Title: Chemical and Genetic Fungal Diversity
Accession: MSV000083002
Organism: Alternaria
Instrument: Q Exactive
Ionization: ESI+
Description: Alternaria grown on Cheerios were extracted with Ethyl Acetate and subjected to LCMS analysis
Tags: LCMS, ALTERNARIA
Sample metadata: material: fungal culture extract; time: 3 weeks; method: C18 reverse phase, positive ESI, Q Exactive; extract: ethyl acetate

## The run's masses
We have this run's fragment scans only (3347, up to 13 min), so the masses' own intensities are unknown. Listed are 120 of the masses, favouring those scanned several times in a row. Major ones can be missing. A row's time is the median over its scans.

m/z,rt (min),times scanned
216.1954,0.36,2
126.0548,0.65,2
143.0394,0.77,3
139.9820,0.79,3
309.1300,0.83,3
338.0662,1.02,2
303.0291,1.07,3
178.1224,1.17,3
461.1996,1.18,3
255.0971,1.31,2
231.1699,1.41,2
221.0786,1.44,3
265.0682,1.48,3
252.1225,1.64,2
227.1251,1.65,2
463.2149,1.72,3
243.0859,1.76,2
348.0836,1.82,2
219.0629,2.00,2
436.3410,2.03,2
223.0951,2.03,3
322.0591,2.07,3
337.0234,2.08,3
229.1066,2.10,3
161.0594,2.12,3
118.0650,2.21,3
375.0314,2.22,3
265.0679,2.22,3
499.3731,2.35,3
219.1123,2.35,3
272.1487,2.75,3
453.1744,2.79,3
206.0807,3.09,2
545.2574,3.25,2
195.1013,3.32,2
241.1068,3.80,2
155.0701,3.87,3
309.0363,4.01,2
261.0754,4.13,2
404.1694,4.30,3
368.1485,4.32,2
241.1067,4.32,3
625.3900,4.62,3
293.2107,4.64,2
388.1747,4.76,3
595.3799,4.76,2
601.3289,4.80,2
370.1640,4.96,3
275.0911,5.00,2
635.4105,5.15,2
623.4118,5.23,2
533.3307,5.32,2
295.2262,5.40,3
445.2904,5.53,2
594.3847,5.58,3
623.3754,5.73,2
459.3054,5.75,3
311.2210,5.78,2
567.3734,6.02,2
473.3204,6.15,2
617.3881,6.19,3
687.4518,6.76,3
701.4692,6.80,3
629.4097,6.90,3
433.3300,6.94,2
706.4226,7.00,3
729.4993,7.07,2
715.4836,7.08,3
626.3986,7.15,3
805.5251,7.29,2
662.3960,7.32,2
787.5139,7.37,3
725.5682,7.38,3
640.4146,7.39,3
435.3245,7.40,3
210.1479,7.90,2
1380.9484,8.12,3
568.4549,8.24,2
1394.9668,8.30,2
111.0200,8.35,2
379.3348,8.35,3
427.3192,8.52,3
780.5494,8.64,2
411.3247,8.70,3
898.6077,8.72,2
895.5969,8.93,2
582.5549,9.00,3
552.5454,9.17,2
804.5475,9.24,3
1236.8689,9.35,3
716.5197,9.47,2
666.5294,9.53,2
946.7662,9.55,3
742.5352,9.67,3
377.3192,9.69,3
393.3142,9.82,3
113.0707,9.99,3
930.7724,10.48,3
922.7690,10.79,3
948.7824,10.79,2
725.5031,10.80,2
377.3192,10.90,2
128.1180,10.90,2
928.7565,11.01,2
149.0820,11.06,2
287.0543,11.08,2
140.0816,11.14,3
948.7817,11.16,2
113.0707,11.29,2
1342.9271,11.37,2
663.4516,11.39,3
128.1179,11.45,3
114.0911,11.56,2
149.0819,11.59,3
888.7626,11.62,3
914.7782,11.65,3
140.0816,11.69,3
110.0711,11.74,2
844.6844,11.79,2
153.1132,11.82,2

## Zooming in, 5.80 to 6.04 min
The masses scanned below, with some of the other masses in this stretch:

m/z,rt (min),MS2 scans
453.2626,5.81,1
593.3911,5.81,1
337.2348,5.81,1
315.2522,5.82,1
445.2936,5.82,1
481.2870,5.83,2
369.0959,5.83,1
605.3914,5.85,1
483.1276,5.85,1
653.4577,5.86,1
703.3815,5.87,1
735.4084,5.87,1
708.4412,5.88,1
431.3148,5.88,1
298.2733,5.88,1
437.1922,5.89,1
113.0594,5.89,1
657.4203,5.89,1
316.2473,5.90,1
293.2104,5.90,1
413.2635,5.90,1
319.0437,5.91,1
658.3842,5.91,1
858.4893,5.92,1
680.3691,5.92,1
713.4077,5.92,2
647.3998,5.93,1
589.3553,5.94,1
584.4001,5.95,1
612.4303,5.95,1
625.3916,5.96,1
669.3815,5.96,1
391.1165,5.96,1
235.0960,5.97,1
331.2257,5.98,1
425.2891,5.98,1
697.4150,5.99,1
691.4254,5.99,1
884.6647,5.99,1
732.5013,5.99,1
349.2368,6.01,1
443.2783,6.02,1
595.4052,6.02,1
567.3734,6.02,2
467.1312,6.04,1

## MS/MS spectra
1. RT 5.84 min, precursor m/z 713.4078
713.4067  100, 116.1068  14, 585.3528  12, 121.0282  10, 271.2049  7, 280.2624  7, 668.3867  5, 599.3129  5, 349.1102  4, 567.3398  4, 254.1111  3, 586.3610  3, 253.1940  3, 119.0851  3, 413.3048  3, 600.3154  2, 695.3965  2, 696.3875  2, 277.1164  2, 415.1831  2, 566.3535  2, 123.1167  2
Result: Precursor loses H2O to 695.3965, CH3NO to 668.3867. By mass alone: 123.1167 C9H15+, 119.0851 C9H11+, 116.1068 C6H14NO+. Formula: undetermined. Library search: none.

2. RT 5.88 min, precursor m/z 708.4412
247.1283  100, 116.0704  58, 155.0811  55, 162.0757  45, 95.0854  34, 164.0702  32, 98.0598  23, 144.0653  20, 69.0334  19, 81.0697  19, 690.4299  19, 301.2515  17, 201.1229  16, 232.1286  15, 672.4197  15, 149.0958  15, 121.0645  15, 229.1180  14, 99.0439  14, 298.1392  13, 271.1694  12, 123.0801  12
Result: Ion C37H62N3O10+, likely [M+H]+ of C37H61N3O10; structure open.
Structure candidates for C37H61N3O10 [M+H]+, most likely first:
  C=C1NC(=O)C(C)C(CCC(C)C(=O)C=CC(C)(O)C(O)CCC(C)CCCCCC)OC(=O)C(CCCC(=O)O)NC(=O)C(C)CNC1=O (in silico), p=0.11
  something else, p=0.89

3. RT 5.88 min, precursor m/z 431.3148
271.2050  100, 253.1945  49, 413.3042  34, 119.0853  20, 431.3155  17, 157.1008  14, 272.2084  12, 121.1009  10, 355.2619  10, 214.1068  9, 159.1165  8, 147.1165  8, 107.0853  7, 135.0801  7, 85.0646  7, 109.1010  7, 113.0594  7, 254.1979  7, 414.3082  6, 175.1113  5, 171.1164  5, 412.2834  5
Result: Composition C27H43O4+; not identified further.

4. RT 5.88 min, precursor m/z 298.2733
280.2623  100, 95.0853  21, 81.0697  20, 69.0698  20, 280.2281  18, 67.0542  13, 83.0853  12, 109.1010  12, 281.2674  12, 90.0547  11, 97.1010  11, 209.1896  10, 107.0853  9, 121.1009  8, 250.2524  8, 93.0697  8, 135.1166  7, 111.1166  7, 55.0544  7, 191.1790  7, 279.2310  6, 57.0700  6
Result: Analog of SPB 17:1;O2; mass difference +12.0000, +C. Likely C18H35NO2, observed as [M+H]+. The scaffold is a hypothesis.

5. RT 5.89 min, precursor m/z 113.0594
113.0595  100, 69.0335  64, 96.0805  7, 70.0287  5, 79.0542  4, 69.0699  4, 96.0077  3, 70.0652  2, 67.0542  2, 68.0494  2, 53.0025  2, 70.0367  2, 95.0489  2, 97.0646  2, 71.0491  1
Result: [M+H-H2O]+ of C6H10O3; best candidate, uncertain: (Hydroxyethyl)methacrylate, C=C(C)C(=O)OCCO.
Structure candidates for C6H10O3 [M+H-H2O]+, most likely first:
  (Hydroxyethyl)methacrylate, C=C(C)C(=O)OCCO, p=0.67
  something else, p=0.33

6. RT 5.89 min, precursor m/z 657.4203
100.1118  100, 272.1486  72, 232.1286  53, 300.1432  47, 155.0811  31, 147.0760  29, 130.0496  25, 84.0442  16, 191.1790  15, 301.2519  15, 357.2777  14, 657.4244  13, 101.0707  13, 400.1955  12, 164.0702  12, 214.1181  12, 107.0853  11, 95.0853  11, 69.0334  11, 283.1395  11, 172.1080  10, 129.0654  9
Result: By mass alone: 155.0811 C7H11N2O2+, 147.0760 C5H11N2O3+, 130.0496 C5H8NO3+, 100.1118 C6H14N+, 84.0442 C4H6NO+. Often a marker: 84.0442 (glutamate or glutamine fragment); isomers are possible. Tentative formulas, best first: C36H57N4O7+ 0.08. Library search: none.

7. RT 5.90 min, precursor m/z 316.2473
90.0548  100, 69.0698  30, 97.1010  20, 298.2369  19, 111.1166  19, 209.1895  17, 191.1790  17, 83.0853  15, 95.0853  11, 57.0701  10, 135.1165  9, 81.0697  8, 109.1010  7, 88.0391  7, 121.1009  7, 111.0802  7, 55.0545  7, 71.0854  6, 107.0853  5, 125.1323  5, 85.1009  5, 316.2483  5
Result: Assigned product ions: 298.2369 C17H32NO3+, 97.1010 C7H13+, 90.0548 C3H8NO2+, 69.0698 C5H9+. Level 3: related to the [M+H]+ ion of 3-hydroxytetradecanoyl glycine, CCCCCCCCCCCC(O)CC(=O)NCC(=O)O, with +CH2 (+14.0157 Da). Ion C17H34NO4+, neutral C17H33NO4. Suggests one more CH2 (methylated form or homolog).

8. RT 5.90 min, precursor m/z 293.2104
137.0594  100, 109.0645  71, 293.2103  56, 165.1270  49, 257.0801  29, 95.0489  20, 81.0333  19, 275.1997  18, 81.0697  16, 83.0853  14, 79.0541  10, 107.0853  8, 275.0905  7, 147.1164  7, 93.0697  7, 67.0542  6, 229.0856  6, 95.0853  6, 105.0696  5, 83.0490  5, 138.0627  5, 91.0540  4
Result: Composition C18H29O3+; not identified further.

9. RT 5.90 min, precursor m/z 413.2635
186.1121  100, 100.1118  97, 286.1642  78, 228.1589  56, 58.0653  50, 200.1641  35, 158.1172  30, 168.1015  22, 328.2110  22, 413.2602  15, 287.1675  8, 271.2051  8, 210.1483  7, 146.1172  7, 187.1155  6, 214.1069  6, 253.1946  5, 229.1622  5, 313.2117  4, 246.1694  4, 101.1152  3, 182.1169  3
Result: Tentative formulas, best first: C21H37N2O6+ 0.62. The first would be C21H36N2O6 as [M+H]+. Assuming C21H37N2O6+: assigned product ions: 186.1121 C9H16NO3+, 100.1118 C6H14N+. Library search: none.

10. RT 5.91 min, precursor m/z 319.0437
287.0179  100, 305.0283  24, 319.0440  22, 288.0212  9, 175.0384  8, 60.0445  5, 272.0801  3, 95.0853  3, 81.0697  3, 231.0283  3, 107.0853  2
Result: Precursor loses CH4O to 287.0179. Tentatively Lateropyrone, COC(=O)c1oc(=O)c2c(O)c3c(=O)cc(C)oc3cc2c1O or a related isomer (C15H10O8, [M+H]+).
Structure candidates for C15H10O8 [M+H]+, most likely first:
  Lateropyrone, COC(=O)c1oc(=O)c2c(O)c3c(=O)cc(C)oc3cc2c1O, p=0.42
  COC(=O)c1c(C)c2c(=O)cc(O)c3c(O)oc(O)c(c1=O)c32, p=0.15
  something else, p=0.43

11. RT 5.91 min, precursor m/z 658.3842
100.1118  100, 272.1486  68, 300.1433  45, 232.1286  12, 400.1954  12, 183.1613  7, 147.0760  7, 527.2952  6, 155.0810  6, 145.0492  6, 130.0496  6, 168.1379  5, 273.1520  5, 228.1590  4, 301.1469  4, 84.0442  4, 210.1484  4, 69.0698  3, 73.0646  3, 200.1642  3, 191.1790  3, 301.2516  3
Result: By mass alone: 168.1379 C10H18NO+, 155.0810 C7H11N2O2+, 147.0760 C5H11N2O3+, 130.0496 C5H8NO3+, 100.1118 C6H14N+. Tentative formulas, best first: C34H57N3NaO6S+ 0.11. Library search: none.

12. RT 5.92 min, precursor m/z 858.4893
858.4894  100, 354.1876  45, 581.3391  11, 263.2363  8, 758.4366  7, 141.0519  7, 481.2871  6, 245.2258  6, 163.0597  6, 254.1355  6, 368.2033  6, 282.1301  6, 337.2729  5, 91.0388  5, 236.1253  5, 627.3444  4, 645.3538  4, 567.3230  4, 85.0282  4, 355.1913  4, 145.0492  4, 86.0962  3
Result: By mass alone: 91.0388 C3H7O3+, 86.0962 C5H12N+, 85.0282 C4H5O2+. Formula: undetermined. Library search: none.

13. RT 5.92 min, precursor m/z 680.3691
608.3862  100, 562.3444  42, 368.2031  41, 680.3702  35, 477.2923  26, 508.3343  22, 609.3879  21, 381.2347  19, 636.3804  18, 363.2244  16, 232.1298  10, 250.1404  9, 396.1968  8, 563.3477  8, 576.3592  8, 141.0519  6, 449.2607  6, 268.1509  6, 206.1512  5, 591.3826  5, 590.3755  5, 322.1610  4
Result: Precursor loses CO2 to 636.3804, C8H13NO5 to 477.2923. Formula: undetermined. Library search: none.

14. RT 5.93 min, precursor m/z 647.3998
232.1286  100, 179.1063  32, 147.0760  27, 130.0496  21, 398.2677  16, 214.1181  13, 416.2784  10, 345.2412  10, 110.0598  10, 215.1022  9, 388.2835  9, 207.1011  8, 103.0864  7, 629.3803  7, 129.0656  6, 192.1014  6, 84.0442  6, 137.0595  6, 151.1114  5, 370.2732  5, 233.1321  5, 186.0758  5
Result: Fragments: 232.1286 C9H18N3O4+, 179.1063 C11H15O2+, 147.0760 C5H11N2O3+, 130.0496 C5H8NO3+. Composition C34H55N4O8+; not identified further.

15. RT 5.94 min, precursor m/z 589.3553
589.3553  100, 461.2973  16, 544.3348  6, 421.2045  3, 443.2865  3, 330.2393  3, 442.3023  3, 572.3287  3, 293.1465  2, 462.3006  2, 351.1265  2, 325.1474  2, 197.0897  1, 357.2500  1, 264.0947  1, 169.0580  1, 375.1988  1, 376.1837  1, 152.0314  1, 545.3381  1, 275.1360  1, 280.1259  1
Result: Ion C29H50N4NaO7+, likely [M+Na]+ of C29H50N4O7; structure open.

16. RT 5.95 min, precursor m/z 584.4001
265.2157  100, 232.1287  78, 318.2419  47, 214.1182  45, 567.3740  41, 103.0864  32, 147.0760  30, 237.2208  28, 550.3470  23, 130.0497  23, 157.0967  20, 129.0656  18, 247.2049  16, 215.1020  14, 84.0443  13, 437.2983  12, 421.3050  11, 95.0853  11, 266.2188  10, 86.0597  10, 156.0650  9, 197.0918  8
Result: Elutes with scan 15, and the two masses fit one molecule, C29H50N4O7, as [M+Na]+ there and [M+NH4]+ here. That would make the ion C29H54N5O7+.

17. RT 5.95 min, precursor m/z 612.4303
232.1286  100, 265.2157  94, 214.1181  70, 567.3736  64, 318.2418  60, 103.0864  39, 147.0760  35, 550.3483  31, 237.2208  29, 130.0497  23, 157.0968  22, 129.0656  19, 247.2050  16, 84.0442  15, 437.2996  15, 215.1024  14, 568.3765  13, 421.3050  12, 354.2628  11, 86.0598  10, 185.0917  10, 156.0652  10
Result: Precursor loses C2H7N to 567.3736. By mass alone: 157.0968 C7H13N2O2+, 147.0760 C5H11N2O3+, 130.0497 C5H8NO3+, 129.0656 C5H9N2O2+, 103.0864 C4H11N2O+. Formula: undetermined. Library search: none.

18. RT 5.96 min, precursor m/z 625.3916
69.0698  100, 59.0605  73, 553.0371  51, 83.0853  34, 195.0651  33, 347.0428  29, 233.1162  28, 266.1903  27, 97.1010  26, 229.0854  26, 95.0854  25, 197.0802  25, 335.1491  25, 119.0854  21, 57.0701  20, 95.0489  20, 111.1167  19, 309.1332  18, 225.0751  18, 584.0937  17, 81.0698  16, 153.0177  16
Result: By mass alone: 97.1010 C7H13+, 95.0854 C7H11+, 83.0853 C6H11+, 69.0698 C5H9+, 59.0605 C2H7N2+. Formula: undetermined. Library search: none.

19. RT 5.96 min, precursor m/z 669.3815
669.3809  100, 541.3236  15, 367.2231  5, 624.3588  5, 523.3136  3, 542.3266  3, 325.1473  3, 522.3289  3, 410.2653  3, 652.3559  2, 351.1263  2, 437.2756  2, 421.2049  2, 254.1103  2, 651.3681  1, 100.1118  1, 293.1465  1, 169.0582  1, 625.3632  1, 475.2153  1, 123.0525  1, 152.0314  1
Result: Precursor loses NH3 to 652.3559, CH3NO to 624.3588. Ion formula probably C34H54N4NaO8+. This ion alone may not settle the call.

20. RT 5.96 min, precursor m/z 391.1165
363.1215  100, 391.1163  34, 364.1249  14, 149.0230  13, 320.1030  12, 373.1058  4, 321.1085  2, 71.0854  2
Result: Precursor loses CO to 363.1215. Ion formula probably C23H19O6+.

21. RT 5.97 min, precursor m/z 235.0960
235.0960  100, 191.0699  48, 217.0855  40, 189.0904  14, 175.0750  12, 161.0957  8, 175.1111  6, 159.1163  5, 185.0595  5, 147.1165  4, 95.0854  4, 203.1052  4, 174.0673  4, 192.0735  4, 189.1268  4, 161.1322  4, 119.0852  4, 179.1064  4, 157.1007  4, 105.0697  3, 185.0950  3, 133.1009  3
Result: Composition C13H15O4+; not identified further.

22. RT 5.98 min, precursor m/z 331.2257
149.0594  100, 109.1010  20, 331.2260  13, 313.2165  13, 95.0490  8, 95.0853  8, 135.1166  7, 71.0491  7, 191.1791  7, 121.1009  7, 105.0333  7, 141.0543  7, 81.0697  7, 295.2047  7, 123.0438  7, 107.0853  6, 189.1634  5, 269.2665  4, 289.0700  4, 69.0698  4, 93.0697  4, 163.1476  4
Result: Composition C21H31O3+; not identified further.

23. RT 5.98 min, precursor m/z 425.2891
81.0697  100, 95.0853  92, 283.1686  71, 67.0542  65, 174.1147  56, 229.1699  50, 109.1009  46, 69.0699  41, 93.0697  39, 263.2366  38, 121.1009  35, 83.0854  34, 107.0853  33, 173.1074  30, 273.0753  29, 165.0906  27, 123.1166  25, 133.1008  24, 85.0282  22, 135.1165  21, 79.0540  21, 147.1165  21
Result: Assigned product ions: 109.1009 C8H13+, 95.0853 C7H11+, 81.0697 C6H9+, 67.0542 C5H7+. Composition C24H41O6+; not identified further.

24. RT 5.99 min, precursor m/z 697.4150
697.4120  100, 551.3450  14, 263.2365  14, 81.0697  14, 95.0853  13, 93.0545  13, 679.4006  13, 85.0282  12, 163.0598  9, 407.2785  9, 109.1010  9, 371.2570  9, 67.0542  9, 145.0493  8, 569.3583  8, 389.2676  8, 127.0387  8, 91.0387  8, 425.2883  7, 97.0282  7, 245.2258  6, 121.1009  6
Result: Ion formula probably C37H61O12+.

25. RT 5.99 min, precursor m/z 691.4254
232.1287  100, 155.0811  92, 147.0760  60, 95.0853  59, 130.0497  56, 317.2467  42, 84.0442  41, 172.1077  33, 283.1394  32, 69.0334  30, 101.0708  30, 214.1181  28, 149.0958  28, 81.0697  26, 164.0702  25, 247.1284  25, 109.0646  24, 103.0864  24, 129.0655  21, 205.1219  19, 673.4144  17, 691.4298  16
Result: Precursor loses H2O to 673.4144. Assigned ions: 232.1287 C9H18N3O4+, 155.0811 C7H11N2O2+. Ion C36H59N4O9+, likely [M+H]+ of C36H58N4O9; structure open.

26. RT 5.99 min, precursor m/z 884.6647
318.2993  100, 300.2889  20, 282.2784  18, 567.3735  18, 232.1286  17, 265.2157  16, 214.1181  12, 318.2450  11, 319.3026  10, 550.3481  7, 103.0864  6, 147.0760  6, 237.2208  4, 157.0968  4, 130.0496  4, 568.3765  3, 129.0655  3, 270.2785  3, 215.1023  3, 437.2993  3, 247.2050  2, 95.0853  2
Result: By mass alone: 147.0760 C5H11N2O3+, 103.0864 C4H11N2O+. Formula: undetermined. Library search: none.

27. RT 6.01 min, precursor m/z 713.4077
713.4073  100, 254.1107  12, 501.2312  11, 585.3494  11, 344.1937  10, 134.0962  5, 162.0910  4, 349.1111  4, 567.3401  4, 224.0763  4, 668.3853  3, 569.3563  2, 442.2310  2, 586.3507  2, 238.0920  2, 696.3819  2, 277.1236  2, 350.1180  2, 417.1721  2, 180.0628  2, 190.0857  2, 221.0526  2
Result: Comes out with scan 25, and the two masses fit one molecule, C36H58N4O9, as [M+H]+ there and [M+Na]+ here. So this ion is probably C36H58N4NaO9+.

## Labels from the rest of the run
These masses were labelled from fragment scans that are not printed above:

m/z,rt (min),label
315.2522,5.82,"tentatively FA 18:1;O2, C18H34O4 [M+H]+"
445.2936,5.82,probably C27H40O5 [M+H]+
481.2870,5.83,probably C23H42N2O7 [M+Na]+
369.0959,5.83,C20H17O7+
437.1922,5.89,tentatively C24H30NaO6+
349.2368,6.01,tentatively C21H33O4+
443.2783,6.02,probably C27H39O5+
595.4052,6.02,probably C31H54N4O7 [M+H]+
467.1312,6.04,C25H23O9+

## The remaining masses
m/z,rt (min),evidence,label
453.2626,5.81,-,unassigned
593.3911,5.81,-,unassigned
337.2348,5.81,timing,probably [M+Na]+ of the molecule that gives 315.2522 (tentatively FA 18:1;O2)
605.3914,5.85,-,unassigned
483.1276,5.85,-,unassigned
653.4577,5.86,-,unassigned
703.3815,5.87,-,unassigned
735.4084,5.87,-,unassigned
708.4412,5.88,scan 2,probably C37H61N3O10 [M+H]+
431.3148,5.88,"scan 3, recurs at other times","C27H43O4+ (perhaps background, or a peak's tail)"
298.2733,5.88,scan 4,probably C18H35NO2 [M+H]+
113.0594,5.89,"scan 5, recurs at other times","tentatively (Hydroxyethyl)methacrylate, C6H10O3 [M+H-H2O]+, usually a lab contaminant (perhaps background, or a peak's tail)"
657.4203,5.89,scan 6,unassigned
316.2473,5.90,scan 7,probably C17H33NO4 [M+H]+
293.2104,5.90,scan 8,C18H29O3+
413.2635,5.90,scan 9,unassigned
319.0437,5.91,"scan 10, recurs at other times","tentatively Lateropyrone or an isomer, C15H10O8 [M+H]+ (perhaps background, or a peak's tail)"
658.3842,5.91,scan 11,unassigned
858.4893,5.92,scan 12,unassigned
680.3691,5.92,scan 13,unassigned
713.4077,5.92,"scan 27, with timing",probably [M+Na]+ of the molecule that gives 691.4254 (C36H58N4O9)
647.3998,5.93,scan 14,C34H55N4O8+
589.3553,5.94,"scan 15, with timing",probably [M+Na]+ of the molecule that gives 584.4001 (C29H50N4O7)
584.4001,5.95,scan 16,probably C29H50N4O7 [M+NH4]+
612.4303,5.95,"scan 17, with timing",probably [M+NH4]+ of the molecule that gives 595.4052 (C31H54N4O7)
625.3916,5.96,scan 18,unassigned
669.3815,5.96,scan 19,tentatively C34H54N4NaO8+
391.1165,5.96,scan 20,tentatively C23H19O6+
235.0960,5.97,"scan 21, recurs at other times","C13H15O4+ (perhaps background, or a peak's tail)"
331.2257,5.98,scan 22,C21H31O3+
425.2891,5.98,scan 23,C24H41O6+
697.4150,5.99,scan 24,tentatively C37H61O12+
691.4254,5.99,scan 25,probably C36H58N4O9 [M+H]+
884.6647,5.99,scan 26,unassigned
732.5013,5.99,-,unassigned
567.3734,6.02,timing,probably [M+H]+ of the molecule that gives 584.4001 (C29H50N4O7)

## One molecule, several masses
- At 5.82 min, 2 masses probably come from one molecule, tentatively FA 18:1;O2 (C18H34O4): 315.2522 [M+H]+ and 337.2348 [M+Na]+.
- At 5.95 min, 3 masses probably come from one molecule, C29H50N4O7: 584.4001 [M+NH4]+, 567.3734 [M+H]+ and 589.3553 [M+Na]+.
- At 5.99 min, 2 masses probably come from one molecule, C36H58N4O9: 691.4254 [M+H]+ and 713.4077 [M+Na]+.
- At 6.02 min, 2 masses probably come from one molecule, C31H54N4O7: 595.4052 [M+H]+ and 612.4303 [M+NH4]+.